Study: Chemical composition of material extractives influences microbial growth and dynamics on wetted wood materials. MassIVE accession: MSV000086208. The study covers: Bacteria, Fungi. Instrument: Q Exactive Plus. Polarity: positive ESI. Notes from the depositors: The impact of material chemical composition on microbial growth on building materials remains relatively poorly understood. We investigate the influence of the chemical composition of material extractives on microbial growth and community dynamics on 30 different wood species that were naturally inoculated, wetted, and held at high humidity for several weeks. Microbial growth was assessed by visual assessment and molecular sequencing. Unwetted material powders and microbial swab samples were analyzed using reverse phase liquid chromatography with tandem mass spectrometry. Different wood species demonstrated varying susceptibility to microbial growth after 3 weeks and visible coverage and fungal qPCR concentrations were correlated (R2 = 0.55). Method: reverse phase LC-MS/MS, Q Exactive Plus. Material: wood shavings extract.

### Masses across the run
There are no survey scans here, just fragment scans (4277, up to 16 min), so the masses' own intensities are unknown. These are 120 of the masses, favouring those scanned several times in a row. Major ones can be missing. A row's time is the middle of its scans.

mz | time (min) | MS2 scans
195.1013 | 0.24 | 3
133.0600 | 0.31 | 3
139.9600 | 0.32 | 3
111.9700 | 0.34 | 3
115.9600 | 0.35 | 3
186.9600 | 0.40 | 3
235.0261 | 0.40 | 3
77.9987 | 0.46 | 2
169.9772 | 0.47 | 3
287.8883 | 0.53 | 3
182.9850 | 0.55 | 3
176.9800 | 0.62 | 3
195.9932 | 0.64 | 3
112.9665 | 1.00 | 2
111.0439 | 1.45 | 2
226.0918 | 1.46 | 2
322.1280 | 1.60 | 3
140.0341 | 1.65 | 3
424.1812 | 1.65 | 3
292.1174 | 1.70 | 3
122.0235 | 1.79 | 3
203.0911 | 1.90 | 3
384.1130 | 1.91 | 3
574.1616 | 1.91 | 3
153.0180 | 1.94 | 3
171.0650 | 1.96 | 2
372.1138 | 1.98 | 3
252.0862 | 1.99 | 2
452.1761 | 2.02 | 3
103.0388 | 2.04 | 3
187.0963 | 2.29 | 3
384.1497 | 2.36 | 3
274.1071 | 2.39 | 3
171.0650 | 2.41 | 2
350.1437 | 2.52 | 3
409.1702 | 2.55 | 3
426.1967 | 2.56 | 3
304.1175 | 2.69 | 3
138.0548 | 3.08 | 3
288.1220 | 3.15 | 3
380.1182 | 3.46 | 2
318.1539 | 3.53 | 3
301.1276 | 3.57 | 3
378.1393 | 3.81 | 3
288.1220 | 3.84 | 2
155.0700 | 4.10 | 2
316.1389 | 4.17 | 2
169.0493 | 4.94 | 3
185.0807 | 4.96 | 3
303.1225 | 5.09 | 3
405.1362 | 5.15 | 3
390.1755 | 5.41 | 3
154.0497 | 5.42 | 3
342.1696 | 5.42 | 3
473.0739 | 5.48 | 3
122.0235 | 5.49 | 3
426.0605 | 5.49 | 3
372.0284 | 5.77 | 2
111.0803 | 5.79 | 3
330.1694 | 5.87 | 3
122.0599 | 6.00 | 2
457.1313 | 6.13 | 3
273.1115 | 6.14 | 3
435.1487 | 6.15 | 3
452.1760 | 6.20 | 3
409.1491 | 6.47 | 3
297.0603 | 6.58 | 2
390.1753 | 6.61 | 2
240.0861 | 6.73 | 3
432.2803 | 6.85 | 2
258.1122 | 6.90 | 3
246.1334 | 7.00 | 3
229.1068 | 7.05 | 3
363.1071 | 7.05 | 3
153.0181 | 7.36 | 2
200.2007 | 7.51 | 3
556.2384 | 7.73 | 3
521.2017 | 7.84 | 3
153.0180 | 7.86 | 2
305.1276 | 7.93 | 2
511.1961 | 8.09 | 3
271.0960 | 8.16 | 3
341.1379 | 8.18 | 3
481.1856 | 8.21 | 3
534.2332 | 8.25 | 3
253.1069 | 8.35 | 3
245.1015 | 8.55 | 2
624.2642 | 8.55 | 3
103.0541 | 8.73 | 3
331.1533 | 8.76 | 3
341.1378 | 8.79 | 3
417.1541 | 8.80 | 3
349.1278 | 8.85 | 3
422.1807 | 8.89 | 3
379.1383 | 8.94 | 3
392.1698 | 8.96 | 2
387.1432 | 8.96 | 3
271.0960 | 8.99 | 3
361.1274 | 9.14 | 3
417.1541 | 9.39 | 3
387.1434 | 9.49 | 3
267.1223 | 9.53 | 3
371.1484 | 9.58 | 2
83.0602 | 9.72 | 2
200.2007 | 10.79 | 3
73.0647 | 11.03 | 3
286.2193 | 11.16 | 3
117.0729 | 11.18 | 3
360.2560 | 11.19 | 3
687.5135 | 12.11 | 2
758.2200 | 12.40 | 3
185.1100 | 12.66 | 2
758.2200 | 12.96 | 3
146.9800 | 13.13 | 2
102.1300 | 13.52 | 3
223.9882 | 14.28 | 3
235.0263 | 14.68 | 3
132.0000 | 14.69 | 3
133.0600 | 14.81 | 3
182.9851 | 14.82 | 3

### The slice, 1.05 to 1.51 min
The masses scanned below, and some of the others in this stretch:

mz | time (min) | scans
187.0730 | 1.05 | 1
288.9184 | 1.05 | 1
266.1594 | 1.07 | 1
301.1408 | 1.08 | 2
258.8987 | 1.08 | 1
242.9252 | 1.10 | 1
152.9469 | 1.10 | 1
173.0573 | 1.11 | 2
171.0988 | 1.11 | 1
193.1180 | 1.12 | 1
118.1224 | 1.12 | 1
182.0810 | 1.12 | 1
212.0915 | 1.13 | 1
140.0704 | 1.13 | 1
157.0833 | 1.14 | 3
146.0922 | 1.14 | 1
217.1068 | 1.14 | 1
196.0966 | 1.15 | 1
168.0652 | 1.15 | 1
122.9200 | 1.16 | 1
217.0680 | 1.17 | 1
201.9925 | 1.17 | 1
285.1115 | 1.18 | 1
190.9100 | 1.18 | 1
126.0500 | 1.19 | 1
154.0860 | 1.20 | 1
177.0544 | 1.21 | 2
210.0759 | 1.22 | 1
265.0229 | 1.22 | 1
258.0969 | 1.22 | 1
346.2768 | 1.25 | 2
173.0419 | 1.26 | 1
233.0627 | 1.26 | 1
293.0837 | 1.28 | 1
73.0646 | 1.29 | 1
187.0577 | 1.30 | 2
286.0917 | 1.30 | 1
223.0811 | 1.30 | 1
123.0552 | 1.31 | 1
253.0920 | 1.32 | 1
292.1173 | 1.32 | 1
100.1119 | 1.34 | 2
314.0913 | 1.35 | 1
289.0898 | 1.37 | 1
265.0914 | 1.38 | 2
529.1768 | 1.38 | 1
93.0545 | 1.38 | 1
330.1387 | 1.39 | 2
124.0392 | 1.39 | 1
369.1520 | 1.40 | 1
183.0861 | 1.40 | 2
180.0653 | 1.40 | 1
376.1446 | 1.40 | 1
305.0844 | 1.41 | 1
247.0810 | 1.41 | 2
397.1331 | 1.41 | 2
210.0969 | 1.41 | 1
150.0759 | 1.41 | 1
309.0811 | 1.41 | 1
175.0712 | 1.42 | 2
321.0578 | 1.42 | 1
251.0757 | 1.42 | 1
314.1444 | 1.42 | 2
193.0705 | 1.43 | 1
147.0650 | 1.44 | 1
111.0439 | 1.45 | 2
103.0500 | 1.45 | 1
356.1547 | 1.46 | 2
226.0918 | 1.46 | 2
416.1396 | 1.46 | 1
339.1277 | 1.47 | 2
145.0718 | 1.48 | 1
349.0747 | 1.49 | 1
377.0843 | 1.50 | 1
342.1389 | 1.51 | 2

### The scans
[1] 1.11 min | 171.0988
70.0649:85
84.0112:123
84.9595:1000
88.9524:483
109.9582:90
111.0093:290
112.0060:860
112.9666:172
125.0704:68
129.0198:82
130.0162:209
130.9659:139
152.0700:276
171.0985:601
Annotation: By mass alone: 125.0704 C6H9N2O+.

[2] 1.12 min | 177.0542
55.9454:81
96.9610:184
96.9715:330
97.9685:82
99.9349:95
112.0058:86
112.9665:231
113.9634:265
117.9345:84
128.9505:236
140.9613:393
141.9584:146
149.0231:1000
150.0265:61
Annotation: Precursor loses C2H4 to 149.0231. Ion formula probably C10H9O3+. This scan alone may not settle the call. Some main peaks are unassigned, so the spectrum may be mixed.

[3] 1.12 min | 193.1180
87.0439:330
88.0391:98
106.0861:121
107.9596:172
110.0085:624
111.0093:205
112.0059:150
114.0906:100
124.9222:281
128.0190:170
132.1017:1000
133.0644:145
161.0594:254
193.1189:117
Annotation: Assigned ions: 132.1017 C6H14NO2+, 114.0906 C6H12NO+, 106.0861 C4H12NO2+, 88.0391 C3H6NO2+, 87.0439 C4H7O2+. C7H17N2O4+; most likely C7H16N2O4 as [M+H]+. No structure assigned. Some main peaks are unassigned, so the spectrum may be mixed.

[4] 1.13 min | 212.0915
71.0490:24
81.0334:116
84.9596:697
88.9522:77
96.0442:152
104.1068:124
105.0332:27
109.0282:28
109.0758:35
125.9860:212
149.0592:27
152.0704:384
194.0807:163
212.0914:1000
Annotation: Precursor loses H2O to 194.0807, C2H4O2 to 152.0704. Assigned ions: 194.0807 C10H12NO3+, 152.0704 C8H10NO2+, 109.0282 C6H5O2+, 96.0442 C5H6NO+, 81.0334 C5H5O+. The ion is C10H14NO4+.

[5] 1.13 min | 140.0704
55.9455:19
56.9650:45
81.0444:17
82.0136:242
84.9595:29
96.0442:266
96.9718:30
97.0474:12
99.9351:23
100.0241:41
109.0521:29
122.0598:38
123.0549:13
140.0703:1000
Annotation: Precursor loses H2O to 122.0598. Fragment formulas: 122.0598 C7H8NO+, 96.0442 C5H6NO+. The ion is C7H10NO2+.

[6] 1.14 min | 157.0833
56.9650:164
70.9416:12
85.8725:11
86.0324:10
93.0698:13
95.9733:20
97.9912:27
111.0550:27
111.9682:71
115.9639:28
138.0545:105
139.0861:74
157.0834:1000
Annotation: Ion formula probably C6H14NaO3+. This scan alone may not settle the call.

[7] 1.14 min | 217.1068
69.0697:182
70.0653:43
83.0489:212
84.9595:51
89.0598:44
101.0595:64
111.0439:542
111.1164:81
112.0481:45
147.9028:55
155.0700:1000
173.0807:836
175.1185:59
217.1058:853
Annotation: Assigned ions: 173.0807 C8H13O4+, 155.0700 C8H11O3+, 111.0439 C6H7O2+, 83.0489 C5H7O+. [M+H]+ of C10H16O5; best candidate, uncertain: Lactone G (AA-DEG), O=C1CCCCC(=O)OCCOCCO1. (p = 0.67).
Chance of each structure: Lactone G (AA-DEG), O=C1CCCCC(=O)OCCOCCO1 as [M+H]+ 67%; bis(2-hydroxyethyl) hexanedioate, O=C(CCCCC(=O)OCCO)OCCO as [M+H-H2O]+ 7%; 6-[2-(2-hydroxyethoxy)ethoxy]-6-oxohexanoic acid, O=C(O)CCCCC(=O)OCCOCCO as [M+H-H2O]+ 6%; none of these 20%

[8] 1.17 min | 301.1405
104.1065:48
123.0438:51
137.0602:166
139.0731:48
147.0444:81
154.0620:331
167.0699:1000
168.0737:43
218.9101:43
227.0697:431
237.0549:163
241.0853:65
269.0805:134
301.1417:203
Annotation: Peaks explained: 167.0699 C9H11O3+, 147.0444 C9H7O2+, 137.0602 C8H9O2+, 123.0438 C7H7O2+. Ion formula probably C16H22NaO4+. (p = 0.68)

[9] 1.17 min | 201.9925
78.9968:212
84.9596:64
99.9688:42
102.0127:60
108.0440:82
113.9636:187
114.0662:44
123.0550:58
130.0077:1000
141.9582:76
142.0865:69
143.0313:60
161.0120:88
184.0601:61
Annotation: No annotation.

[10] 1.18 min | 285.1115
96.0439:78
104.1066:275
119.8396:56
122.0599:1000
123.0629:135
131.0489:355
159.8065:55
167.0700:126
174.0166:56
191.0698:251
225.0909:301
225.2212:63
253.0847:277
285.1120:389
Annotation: Precursor loses CH4O to 253.0847, C2H4O2 to 225.0909. By mass alone: 122.0599 C7H8NO+, 104.1066 C5H14NO+, 96.0439 C5H6NO+. Commonly read as 104.1066 (choline), though other structures fit.

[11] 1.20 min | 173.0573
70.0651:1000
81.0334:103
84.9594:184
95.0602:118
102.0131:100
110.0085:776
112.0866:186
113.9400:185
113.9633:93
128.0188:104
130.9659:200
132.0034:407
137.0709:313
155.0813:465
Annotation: By mass alone: 112.0866 C5H10N3+, 95.0602 C5H7N2+, 81.0334 C5H5O+, 70.0651 C4H8N+. Commonly read as 70.0651 (proline immonium), though other structures fit.

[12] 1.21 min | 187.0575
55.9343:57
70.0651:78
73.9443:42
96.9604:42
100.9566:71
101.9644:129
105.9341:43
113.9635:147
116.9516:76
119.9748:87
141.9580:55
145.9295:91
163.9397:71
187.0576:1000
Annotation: No annotation.

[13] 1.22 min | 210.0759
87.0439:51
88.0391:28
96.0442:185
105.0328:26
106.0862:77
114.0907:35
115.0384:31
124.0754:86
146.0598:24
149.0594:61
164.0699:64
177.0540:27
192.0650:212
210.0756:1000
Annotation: C10H12NO4+; most likely C10H11NO4 as [M+H]+. No structure assigned. (p = 0.85)

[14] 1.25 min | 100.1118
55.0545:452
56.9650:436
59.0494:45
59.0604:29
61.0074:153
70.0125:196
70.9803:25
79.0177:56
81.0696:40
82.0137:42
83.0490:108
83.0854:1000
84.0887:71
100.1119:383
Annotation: Fragment formulas: 83.0854 C6H11+, 55.0545 C4H7+. The ion is C6H14N+. (p = 0.99)

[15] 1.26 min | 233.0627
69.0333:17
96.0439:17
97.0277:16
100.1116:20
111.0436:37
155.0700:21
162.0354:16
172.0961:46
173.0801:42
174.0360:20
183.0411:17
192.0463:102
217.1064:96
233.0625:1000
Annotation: By mass alone: 96.0439 C5H6NO+, 69.0333 C4H5O+.

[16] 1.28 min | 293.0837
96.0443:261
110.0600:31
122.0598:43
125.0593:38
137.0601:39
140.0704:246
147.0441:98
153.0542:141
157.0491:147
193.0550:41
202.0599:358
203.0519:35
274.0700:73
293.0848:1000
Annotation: Ion formula probably C15H17O4S+. The call may need more than this one scan.

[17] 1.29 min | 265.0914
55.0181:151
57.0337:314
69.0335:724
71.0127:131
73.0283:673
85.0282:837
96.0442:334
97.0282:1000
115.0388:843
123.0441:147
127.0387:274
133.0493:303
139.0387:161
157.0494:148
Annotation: Assigned product ions: 115.0388 C5H7O3+, 97.0282 C5H5O2+, 85.0282 C4H5O2+. The ion is C10H17O8+. (p = 1.00)

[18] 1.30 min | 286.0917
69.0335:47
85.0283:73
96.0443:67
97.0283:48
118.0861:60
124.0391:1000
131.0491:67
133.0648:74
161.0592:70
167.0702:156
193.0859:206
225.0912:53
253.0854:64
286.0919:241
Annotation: Assigned product ions: 193.0859 C11H13O3+, 167.0702 C9H11O3+, 133.0648 C9H9O+, 124.0391 C6H6NO2+. The ion is C12H16NO7+. (p = 0.99)

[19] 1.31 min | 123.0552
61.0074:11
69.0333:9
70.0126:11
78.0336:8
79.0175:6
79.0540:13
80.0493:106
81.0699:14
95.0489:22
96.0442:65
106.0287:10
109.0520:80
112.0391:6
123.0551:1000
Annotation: Peaks explained: 96.0442 C5H6NO+, 80.0493 C5H6N+. [M+H]+ of C6H6N2O: Nicotinamide, NC(=O)c1cccnc1. (p = 0.91). Likely class: Pyridines and derivatives.
Chance of each structure for C6H6N2O [M+H]+: Nicotinamide, NC(=O)c1cccnc1 91%; none of these 9%

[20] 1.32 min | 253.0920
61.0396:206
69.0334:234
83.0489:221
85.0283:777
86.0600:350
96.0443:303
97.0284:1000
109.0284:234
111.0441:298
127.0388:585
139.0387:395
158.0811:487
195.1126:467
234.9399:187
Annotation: By mass alone: 158.0811 C7H12NO3+, 96.0443 C5H6NO+, 86.0600 C4H8NO+, 85.0283 C4H5O2+, 69.0334 C4H5O+.

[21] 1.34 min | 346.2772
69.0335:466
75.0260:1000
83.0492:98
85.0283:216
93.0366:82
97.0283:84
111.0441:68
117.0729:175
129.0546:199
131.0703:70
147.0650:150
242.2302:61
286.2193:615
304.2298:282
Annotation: Precursor loses C3H6 to 304.2298. By mass alone: 129.0546 C6H9O3+, 97.0283 C5H5O2+, 85.0283 C4H5O2+, 83.0492 C5H7O+, 69.0335 C4H5O+. Formula candidates: C19H40NO2S+, score 0.13.

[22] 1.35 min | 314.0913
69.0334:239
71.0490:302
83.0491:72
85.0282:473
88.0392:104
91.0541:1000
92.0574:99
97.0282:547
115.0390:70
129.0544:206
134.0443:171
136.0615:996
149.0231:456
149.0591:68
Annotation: Fragments: 136.0615 C5H6N5+, 91.0541 C7H7+. [M+H]+ of C11H15N5O4S; best candidate, uncertain: 5'-Deoxy-5'-(methylsulfinyl)adenosine, C[S+]([O-])CC1OC(n2cnc3c(N)ncnc32)C(O)C1O. (p = 0.56).
Chance of each structure for C11H15N5O4S [M+H]+: 5'-Deoxy-5'-(methylsulfinyl)adenosine, C[S+]([O-])CC1OC(n2cnc3c(N)ncnc32)C(O)C1O 56%; none of these 44%

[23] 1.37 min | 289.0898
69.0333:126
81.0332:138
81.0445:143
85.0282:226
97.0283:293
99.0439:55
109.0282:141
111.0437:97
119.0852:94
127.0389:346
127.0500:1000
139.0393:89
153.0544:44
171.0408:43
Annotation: By mass alone: 127.0500 C5H7N2O2+, 127.0389 C6H7O3+, 97.0283 C5H5O2+, 85.0282 C4H5O2+, 81.0445 C4H5N2+.

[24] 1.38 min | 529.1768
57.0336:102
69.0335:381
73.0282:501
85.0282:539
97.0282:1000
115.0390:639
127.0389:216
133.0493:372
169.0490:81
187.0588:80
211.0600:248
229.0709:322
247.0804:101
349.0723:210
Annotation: Assigned ions: 115.0390 C5H7O3+, 97.0282 C5H5O2+, 85.0282 C4H5O2+, 73.0282 C3H5O2+. Ion formula probably C20H33O16+. (p = 0.65)

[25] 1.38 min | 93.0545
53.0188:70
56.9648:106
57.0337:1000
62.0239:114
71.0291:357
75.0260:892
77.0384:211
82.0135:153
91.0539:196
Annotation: Precursor loses 2 H2O to 57.0337. [M+H]+ of C3H8O3; best candidate, uncertain: Glycerol, OCC(O)CO. Some main peaks are unassigned, so the spectrum may be mixed.

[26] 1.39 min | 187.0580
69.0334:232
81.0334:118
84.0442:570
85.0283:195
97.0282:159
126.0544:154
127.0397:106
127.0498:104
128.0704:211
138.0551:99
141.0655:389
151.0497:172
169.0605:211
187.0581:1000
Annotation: By mass alone: 141.0655 C6H9N2O2+, 127.0498 C5H7N2O2+, 126.0544 C6H8NO2+, 97.0282 C5H5O2+, 84.0442 C4H6NO+. Commonly read as 84.0442 (glutamate or glutamine fragment), though other structures fit.

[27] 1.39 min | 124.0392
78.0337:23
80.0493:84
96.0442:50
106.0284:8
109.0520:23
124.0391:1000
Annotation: Peaks explained: 96.0442 C5H6NO+, 80.0493 C5H6N+, 78.0337 C5H4N+. The ion is C6H6NO2+. (p = 1.00) Likely class: Pyridines and derivatives.

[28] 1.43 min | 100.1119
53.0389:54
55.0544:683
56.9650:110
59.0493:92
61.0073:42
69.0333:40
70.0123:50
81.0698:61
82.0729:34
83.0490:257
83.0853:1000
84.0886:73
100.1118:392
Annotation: Assigned ions: 83.0853 C6H11+, 55.0544 C4H7+, 53.0389 C4H5+. The ion is C6H14N+. (p = 1.00)

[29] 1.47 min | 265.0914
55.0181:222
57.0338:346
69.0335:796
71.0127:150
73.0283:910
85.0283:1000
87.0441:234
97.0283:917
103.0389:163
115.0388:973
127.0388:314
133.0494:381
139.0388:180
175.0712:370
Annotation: Assigned ions: 115.0388 C5H7O3+, 85.0283 C4H5O2+. The ion is C10H17O8+. (p = 1.00)

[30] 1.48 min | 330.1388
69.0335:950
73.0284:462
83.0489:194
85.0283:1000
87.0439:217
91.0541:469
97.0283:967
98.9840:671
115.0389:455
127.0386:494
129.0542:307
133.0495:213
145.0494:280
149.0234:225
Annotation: Assigned ions: 127.0386 C6H7O3+, 97.0283 C5H5O2+, 85.0283 C4H5O2+, 69.0335 C4H5O+. Ion formula probably C11H24NO10+. (p = 0.77).
Chance of each structure for C11H20O10 [M+NH4]+: Vicianose, OC1COC(OCC2OC(O)C(O)C(O)C2O)C(O)C1O 12%; beta-Gal-(1->3)-Ara, OCC1OC(OC2C(O)COC(O)C2O)C(O)C(O)C1O 6%; 2-O-b-Galactopyranosyl-xylose, OCC1OC(OC2C(O)OCC(O)C2O)C(O)C(O)C1O 5%; sambubiose, OCC1OC(O)C(OC2OCC(O)C(O)C2O)C(O)C1O 5%; Galactose-beta-1,4-xylose, OCC1OC(OC2COC(O)C(O)C2O)C(O)C(O)C1O 4%; none of these 68%

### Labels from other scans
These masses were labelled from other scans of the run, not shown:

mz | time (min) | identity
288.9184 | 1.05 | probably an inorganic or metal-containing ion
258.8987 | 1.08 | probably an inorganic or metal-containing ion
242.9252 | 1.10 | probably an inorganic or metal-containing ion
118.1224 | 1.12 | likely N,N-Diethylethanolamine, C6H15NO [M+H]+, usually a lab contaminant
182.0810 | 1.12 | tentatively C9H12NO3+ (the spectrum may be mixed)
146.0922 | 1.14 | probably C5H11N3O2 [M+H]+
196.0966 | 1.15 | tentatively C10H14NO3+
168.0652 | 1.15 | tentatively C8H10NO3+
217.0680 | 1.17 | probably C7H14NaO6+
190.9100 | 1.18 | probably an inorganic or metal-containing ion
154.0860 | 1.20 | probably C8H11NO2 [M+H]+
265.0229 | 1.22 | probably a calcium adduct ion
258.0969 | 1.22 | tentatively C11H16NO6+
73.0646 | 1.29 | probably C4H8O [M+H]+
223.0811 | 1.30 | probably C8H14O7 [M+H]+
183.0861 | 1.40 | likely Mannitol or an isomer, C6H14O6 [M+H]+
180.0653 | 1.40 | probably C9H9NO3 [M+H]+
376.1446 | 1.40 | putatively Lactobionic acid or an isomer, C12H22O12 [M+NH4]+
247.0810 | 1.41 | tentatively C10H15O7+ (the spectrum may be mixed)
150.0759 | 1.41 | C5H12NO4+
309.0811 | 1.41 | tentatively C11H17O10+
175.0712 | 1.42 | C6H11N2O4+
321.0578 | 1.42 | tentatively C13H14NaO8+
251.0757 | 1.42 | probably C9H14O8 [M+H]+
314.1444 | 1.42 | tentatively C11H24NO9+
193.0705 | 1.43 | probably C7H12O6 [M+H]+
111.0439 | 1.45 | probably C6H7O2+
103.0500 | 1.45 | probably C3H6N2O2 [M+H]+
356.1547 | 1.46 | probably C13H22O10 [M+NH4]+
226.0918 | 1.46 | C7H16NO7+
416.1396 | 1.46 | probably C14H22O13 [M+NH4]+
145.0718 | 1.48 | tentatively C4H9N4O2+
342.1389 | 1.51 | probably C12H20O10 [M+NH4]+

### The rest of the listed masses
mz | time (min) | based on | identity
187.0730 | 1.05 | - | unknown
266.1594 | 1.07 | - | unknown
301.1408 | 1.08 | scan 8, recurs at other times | tentatively C16H22NaO4+ (perhaps background, or a peak's tail)
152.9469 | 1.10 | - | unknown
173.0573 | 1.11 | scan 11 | unknown
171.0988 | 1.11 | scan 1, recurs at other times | unknown (perhaps background, or a peak's tail)
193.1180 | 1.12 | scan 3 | probably C7H16N2O4 [M+H]+ (the spectrum may be mixed)
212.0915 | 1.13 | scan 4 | probably C10H14NO4+
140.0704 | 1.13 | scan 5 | probably C7H10NO2+
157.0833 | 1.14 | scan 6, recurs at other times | tentatively C6H14NaO3+ (perhaps background, or a peak's tail)
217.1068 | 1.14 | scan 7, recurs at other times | tentatively Lactone G (AA-DEG), C10H16O5 [M+H]+, usually a lab contaminant (perhaps background, or a peak's tail)
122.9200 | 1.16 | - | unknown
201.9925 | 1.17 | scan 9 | unknown
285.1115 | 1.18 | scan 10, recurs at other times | unknown (perhaps background, or a peak's tail)
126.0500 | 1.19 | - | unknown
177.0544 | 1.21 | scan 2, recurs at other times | tentatively C10H9O3+ (the spectrum may be mixed) (perhaps background, or a peak's tail)
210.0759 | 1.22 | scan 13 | probably C10H11NO4 [M+H]+
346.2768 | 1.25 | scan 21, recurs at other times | unknown (perhaps background, or a peak's tail)
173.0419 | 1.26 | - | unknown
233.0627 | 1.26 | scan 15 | unknown
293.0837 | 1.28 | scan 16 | tentatively C15H17O4S+
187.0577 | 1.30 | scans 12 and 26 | unknown
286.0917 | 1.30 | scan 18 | C12H16NO7+
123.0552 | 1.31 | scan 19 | Nicotinamide, C6H6N2O [M+H]+
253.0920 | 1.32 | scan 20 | unknown
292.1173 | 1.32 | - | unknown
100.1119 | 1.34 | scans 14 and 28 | C6H14N+
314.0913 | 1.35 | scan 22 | tentatively 5'-Deoxy-5'-(methylsulfinyl)adenosine, C11H15N5O4S [M+H]+
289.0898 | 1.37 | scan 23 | unknown
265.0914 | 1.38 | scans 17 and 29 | C10H17O8+
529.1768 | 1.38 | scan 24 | tentatively C20H33O16+
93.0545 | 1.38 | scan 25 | tentatively Glycerol, C3H8O3 [M+H]+ (the spectrum may be mixed)
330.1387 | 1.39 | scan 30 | tentatively C11H24NO10+
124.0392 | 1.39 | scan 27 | C6H6NO2+
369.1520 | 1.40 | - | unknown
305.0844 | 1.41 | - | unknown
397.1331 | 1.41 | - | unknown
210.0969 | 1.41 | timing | probably [M+NH4]+ of the molecule that gives 193.0705 (C7H12O6)
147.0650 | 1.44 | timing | probably [M+H-2H2O]+ of the molecule that gives 183.0861 (likely Mannitol or an isomer)
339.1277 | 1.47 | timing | probably [M+H]+ of the molecule that gives 356.1547 (C13H22O10)
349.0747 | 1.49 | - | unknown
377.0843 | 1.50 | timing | probably [M+K]+ of the molecule that gives 356.1547 (C13H22O10)

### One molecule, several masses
- At 1.40 min, 2 masses probably come from one molecule, likely Mannitol or an isomer (C6H14O6): 183.0861 [M+H]+ and 147.0650 [M+H-2H2O]+.
- At 1.43 min, 2 masses probably come from one molecule, C7H12O6: 193.0705 [M+H]+ and 210.0969 [M+NH4]+.
- At 1.46 min, 3 masses probably come from one molecule, C13H22O10: 356.1547 [M+NH4]+, 339.1277 [M+H]+ and 377.0843 [M+K]+.